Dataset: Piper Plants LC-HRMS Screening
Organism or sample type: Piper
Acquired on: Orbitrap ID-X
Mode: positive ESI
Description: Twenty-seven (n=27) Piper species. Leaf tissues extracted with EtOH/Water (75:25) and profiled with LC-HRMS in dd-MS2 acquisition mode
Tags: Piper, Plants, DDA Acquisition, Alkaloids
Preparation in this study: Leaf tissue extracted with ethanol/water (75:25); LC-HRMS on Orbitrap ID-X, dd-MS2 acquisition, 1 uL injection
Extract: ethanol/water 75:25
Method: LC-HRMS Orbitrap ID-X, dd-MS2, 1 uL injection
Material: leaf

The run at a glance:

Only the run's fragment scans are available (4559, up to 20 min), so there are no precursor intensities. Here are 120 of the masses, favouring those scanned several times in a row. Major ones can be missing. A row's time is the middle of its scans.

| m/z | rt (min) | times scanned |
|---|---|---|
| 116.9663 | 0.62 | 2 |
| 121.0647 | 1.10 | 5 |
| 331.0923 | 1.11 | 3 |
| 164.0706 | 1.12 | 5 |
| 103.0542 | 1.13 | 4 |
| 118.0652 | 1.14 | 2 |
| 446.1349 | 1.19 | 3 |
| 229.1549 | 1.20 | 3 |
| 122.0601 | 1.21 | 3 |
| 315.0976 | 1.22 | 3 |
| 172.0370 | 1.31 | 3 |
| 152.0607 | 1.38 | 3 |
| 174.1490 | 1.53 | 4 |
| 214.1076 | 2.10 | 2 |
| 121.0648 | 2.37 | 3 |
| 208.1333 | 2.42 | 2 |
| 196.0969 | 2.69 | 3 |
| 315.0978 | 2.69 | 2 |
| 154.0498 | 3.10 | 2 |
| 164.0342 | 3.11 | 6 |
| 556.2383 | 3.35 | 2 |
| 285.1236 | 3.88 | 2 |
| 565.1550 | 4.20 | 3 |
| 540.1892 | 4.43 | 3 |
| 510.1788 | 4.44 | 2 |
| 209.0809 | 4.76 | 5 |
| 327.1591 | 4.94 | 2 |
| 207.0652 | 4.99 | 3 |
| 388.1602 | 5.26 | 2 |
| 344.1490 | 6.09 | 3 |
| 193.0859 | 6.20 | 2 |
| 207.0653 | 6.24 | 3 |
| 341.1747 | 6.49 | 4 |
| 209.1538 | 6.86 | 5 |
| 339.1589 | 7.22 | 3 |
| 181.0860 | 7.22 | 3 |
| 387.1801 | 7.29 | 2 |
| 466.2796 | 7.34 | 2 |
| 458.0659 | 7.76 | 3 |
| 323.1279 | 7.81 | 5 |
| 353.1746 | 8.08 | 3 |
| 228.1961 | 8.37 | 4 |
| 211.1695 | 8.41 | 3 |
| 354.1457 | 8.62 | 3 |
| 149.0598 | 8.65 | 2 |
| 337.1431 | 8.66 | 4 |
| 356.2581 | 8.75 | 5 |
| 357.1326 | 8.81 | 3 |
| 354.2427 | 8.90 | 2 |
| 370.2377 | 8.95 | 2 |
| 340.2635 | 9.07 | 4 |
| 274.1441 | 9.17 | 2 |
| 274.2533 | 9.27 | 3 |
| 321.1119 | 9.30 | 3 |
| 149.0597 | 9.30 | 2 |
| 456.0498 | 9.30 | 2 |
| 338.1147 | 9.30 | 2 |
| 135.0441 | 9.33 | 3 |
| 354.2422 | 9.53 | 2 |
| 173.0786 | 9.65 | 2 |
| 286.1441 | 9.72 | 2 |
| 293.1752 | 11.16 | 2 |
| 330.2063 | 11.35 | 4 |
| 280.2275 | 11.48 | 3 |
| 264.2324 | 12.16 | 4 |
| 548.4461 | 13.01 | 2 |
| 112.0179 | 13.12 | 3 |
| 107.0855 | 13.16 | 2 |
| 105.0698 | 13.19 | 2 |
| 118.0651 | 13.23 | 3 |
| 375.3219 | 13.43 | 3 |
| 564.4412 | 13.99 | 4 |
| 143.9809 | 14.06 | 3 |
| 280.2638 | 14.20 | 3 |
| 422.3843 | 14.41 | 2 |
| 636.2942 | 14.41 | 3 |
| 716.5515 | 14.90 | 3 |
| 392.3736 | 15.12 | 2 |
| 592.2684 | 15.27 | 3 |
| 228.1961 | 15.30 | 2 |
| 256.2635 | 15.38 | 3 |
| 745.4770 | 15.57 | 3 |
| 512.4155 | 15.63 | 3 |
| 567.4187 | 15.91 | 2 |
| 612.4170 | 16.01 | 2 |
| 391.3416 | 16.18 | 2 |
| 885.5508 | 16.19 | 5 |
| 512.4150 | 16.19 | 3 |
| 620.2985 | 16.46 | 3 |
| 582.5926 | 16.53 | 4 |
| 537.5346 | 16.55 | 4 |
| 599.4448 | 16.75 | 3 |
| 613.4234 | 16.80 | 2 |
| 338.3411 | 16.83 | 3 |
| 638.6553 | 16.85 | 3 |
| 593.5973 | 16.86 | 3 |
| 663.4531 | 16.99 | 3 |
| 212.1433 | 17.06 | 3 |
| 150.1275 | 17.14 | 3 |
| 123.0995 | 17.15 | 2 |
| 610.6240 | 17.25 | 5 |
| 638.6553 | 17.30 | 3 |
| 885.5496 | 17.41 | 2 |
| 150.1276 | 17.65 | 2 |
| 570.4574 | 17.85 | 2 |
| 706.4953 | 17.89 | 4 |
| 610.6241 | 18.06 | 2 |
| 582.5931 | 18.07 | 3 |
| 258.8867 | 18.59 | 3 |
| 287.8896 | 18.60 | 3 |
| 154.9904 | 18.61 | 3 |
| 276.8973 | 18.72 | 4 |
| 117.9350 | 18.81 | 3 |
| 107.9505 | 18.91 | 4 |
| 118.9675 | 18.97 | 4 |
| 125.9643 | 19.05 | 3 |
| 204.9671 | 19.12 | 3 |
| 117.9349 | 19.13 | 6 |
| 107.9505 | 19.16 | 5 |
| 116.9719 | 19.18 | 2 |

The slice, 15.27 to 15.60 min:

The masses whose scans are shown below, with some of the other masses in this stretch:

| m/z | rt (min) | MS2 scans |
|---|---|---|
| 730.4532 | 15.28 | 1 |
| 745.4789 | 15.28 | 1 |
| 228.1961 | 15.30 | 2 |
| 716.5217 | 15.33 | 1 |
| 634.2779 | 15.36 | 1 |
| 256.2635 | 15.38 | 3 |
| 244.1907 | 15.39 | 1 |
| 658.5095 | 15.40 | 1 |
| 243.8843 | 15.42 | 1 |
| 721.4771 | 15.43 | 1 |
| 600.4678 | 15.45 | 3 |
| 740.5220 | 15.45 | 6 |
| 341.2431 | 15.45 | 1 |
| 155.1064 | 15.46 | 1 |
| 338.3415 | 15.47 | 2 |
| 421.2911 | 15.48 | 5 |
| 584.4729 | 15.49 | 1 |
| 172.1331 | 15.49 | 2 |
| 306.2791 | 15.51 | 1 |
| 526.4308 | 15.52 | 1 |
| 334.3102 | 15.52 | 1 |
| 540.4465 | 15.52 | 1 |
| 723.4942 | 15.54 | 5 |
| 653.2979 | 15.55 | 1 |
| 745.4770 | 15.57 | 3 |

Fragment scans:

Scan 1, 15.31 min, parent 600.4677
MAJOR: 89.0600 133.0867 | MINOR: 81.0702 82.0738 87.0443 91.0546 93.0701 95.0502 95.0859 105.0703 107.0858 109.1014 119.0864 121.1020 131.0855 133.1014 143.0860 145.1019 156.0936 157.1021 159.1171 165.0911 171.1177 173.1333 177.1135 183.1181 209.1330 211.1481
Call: [M+NH4]+ of C30H62O10; a weak lead is Polidocanol, CCCCCCCCCCCCOCCOCCOCCOCCOCCOCCOCCOCCOCCO or something close to it. Confidence 0.67.
Assigned peaks: 81.0702 = C6H9+ | 87.0443 = C4H7O2+ | 89.0600 = C4H9O2+ | 95.0859 = C7H11+ | 105.0703 = C8H9+ | 107.0858 = C8H11+ | 109.1014 = C8H13+ | 131.0855 = C10H11+ | 133.0867 = C6H13O3+ | 133.1014 = C10H13+

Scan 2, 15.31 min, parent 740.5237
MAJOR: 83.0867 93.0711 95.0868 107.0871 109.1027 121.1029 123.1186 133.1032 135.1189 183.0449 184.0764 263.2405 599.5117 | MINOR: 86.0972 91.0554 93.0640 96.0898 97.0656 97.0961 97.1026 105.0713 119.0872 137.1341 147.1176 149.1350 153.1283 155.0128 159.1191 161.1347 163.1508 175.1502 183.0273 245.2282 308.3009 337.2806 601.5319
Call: Composition C41H75NO8P+; not identified further.

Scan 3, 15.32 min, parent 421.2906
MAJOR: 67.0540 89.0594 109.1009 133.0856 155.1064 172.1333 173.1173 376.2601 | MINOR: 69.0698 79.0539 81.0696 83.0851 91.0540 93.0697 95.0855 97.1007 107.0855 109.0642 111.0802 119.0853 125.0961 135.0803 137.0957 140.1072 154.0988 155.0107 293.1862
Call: Ranked ion formulas (unconfirmed): C20H41N2O7+ 0.37. Small ions: 173.1173 C9H17O3+, 172.1333 C9H18NO2+, 155.1064 C9H15O2+, 140.1072 C8H14NO+, 137.0957 C9H13O+, 135.0803 C9H11O+, 133.0856 C6H13O3+, 125.0961 C8H13O+, 119.0853 C9H11+, 111.0802 C7H11O+, 109.1009 C8H13+, 107.0855 C8H11+, 97.1007 C7H13+, 95.0855 C7H11+, 93.0697 C7H9+, 91.0540 C7H7+, 89.0594 C4H9O2+, 83.0851 C6H11+, 81.0696 C6H9+, 79.0539 C6H7+, 67.0540 C5H7+.

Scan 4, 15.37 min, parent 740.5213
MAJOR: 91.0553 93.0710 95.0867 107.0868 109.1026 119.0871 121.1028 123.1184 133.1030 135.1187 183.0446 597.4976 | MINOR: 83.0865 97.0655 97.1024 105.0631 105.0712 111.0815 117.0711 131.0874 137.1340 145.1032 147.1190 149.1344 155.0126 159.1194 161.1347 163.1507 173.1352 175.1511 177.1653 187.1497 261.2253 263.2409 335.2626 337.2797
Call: Composition C41H75NO8P+; not identified further.

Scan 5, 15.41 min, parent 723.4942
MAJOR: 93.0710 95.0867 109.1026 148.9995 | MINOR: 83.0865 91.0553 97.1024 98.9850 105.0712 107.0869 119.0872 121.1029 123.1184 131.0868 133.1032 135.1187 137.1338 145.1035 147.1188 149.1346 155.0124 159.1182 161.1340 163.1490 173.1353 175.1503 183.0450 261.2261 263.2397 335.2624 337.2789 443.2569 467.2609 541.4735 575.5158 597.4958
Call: Best ion formula, uncertain: C39H73NaO8P+.

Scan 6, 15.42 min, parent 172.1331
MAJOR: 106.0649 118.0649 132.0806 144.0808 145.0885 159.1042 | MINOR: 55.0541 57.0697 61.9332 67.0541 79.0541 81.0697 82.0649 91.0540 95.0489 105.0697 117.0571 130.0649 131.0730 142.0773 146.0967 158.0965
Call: Best ion formula, uncertain: C9H18NO2+. Much of the strong signal is not assigned to this ion.

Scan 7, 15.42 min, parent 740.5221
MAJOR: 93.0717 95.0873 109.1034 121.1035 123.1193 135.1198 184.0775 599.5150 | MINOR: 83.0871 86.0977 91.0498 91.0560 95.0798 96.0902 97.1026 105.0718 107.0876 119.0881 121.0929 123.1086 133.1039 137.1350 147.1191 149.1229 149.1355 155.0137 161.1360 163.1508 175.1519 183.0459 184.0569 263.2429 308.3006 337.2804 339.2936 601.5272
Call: Composition C41H75NO8P+; not identified further. Much of the strong signal is not assigned to this ion.

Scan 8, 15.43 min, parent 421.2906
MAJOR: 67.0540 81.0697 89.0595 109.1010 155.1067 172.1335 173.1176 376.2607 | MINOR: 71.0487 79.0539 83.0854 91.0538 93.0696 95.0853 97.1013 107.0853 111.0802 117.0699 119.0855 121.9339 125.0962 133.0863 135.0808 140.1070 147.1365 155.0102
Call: Small ions: 173.1176 C9H17O3+, 172.1335 C9H18NO2+, 155.1067 C9H15O2+, 135.0808 C9H11O+, 133.0863 C6H13O3+, 125.0962 C8H13O+, 119.0855 C9H11+, 111.0802 C7H11O+, 109.1010 C8H13+, 107.0853 C8H11+, 97.1013 C7H13+, 95.0853 C7H11+, 93.0696 C7H9+, 91.0538 C7H7+, 89.0595 C4H9O2+, 83.0854 C6H11+, 81.0697 C6H9+, 79.0539 C6H7+, 67.0540 C5H7+.

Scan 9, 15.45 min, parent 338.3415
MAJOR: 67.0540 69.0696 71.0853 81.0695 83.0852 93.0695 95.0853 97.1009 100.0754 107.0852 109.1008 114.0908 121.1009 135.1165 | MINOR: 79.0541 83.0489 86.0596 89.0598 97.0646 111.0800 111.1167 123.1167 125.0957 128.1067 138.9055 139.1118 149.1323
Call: Likely formula C22H43NO ([M+H]+, ion C22H44NO+). Confidence 0.90. Class: Fatty Acyls.
Assigned peaks: 67.0540 = C5H7+ | 69.0696 = C5H9+ | 71.0853 = C5H11+ | 79.0541 = C6H7+ | 81.0695 = C6H9+ | 83.0489 = C5H7O+ | 83.0852 = C6H11+ | 86.0596 = C4H8NO+ | 93.0695 = C7H9+ | 95.0853 = C7H11+ | 97.0646 = C6H9O+ | 97.1009 = C7H13+ | 100.0754 = C5H10NO+ | 107.0852 = C8H11+ | 109.1008 = C8H13+ | 111.0800 = C7H11O+ | 111.1167 = C8H15+ | 114.0908 = C6H12NO+ | 121.1009 = C9H13+ | 123.1167 = C9H15+ | 125.0957 = C8H13O+ | 128.1067 = C7H14NO+ | 135.1165 = C10H15+ | 139.1118 = C9H15O+ | 149.1323 = C11H17+

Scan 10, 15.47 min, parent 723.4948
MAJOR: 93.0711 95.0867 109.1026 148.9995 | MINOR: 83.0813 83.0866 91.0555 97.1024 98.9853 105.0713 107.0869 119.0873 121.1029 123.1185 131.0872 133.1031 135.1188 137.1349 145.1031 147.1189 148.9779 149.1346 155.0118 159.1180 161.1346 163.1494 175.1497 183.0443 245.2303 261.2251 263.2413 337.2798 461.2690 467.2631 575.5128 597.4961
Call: Best ion formula, uncertain: C39H73NaO8P+.

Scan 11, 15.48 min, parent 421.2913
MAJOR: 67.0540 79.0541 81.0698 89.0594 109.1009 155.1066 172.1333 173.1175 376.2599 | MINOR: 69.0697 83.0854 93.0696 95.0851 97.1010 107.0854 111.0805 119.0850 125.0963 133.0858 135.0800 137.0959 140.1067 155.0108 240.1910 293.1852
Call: Small ions: 173.1175 C9H17O3+, 172.1333 C9H18NO2+, 155.1066 C9H15O2+, 140.1067 C8H14NO+, 137.0959 C9H13O+, 135.0800 C9H11O+, 133.0858 C6H13O3+, 125.0963 C8H13O+, 119.0850 C9H11+, 111.0805 C7H11O+, 109.1009 C8H13+, 107.0854 C8H11+, 97.1010 C7H13+, 95.0851 C7H11+, 93.0696 C7H9+, 89.0594 C4H9O2+, 83.0854 C6H11+, 81.0698 C6H9+, 79.0541 C6H7+, 69.0697 C5H9+, 67.0540 C5H7+.

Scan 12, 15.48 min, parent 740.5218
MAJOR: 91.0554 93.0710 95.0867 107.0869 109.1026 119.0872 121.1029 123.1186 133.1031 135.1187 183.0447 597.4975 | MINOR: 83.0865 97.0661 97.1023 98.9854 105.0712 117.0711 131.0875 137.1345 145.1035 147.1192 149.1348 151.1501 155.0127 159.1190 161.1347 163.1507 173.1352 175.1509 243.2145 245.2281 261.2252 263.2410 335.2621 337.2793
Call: Composition C41H75NO8P+; not identified further.

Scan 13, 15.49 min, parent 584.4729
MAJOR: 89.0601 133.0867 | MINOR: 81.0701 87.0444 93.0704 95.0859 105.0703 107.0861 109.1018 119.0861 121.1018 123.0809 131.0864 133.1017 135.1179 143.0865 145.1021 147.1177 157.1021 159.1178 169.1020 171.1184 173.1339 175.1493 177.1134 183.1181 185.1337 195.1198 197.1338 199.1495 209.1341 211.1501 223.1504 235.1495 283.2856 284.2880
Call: Likely formula C30H62O9 ([M+NH4]+, ion C30H66NO9+). A better scan would help confirm this. Confidence 0.92.
Assigned peaks: 87.0444 = C4H7O2+ | 89.0601 = C4H9O2+ | 93.0704 = C7H9+ | 105.0703 = C8H9+ | 107.0861 = C8H11+ | 109.1018 = C8H13+ | 119.0861 = C9H11+ | 121.1018 = C9H13+ | 133.1017 = C10H13+
Chance of each structure for C30H62O9 [M+NH4]+: 0.41 CCCCCCCCCCCCCCOCCOCCOCCOCCOCCOCCOCCOCCO | 0.59 other

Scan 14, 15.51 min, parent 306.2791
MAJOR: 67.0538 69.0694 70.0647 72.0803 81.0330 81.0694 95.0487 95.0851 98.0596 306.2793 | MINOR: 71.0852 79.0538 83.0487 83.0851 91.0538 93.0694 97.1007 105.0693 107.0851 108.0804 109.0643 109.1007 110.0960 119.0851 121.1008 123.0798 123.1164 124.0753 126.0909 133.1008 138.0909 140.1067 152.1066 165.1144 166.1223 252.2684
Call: Tentatively the lipid FA 16:2 amide of pyrrolidine (C20H35NO, [M+H]+). Confidence 0.51.
Assigned peaks: 67.0538 = C5H7+ | 69.0694 = C5H9+ | 70.0647 = C4H8N+ | 72.0803 = C4H10N+ | 79.0538 = C6H7+ | 81.0330 = C5H5O+ | 81.0694 = C6H9+ | 83.0487 = C5H7O+ | 83.0851 = C6H11+ | 91.0538 = C7H7+ | 93.0694 = C7H9+ | 95.0487 = C6H7O+ | 95.0851 = C7H11+ | 97.1007 = C7H13+ | 98.0596 = C5H8NO+ | 105.0693 = C8H9+ | 107.0851 = C8H11+ | 109.1007 = C8H13+ | 119.0851 = C9H11+ | 124.0753 = C7H10NO+ | 126.0909 = C7H12NO+ | 133.1008 = C10H13+ | 138.0909 = C8H12NO+ | 152.1066 = C9H14NO+ | 306.2793 = C20H36NO+ (precursor)

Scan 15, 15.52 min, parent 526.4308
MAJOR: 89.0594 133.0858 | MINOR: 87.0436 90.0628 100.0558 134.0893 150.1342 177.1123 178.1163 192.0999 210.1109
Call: Likely formula C27H56O8 ([M+NH4]+, ion C27H60NO8+). Confidence 0.89. Class: Organooxygen compounds.
Assigned peaks: 87.0436 = C4H7O2+
Chance of each structure for C27H56O8 [M+NH4]+: 0.18 CCCCCCCCCCCCCOCCOCCOCCOCCOCCOCCOCCO | 0.06 CCCCCCCCCCCC(C)OCCOCCOCCOCCOCCOCCOCCO (in silico) | 0.76 other

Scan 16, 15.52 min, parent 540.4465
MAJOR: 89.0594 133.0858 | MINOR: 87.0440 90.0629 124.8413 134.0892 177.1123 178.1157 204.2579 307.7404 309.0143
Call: Likely formula C28H58O8 ([M+NH4]+, ion C28H62NO8+). Confidence 0.89. Class: Organooxygen compounds.
Chance of each structure for C28H58O8 [M+NH4]+: 0.21 CCCCCCCCCCCCCCOCCOCCOCCOCCOCCOCCOCCO | 0.08 CCCCCCCCCCCCC(C)OCCOCCOCCOCCOCCOCCOCCO (in silico) | 0.71 other

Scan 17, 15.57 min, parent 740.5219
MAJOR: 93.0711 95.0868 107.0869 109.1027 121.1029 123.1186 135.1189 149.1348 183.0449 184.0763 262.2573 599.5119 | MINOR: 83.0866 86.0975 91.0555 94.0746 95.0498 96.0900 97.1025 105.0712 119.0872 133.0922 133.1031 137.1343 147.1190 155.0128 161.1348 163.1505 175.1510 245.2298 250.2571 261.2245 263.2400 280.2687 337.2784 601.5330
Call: Composition C41H75NO8P+; not identified further.

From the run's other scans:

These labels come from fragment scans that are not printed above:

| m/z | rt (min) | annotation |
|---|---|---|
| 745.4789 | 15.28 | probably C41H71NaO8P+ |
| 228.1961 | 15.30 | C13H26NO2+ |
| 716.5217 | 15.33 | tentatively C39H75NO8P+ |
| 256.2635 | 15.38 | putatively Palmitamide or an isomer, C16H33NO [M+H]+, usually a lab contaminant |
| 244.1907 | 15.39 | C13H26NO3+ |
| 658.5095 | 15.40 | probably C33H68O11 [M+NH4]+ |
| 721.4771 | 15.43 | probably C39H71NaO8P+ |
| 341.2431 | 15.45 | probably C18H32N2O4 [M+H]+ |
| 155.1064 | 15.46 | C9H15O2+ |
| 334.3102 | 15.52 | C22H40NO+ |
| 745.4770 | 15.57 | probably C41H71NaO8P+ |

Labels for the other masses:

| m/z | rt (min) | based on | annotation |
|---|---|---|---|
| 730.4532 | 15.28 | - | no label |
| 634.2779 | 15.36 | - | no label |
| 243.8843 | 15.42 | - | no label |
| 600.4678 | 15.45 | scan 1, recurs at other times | tentatively Polidocanol or an isomer, C30H62O10 [M+NH4]+, usually a lab contaminant (perhaps background, or a peak's tail) |
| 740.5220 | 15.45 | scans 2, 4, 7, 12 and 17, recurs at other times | probably C41H75NO8P+ (perhaps background, or a peak's tail) |
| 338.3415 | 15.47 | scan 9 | probably C22H43NO [M+H]+ |
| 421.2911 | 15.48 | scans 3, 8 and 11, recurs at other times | no label (perhaps background, or a peak's tail) |
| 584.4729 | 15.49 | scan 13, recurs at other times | probably C30H62O9 [M+NH4]+ (perhaps background, or a peak's tail) |
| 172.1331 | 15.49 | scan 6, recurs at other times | tentatively C9H18NO2+ (the spectrum may be mixed) (perhaps background, or a peak's tail) |
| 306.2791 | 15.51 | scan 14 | tentatively FA 16:2 amide of pyrrolidine, C20H35NO [M+H]+ |
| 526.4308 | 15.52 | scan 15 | probably C27H56O8 [M+NH4]+ |
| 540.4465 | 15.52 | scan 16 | probably C28H58O8 [M+NH4]+ |
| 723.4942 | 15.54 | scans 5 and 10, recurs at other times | tentatively C39H73NaO8P+ (perhaps background, or a peak's tail) |
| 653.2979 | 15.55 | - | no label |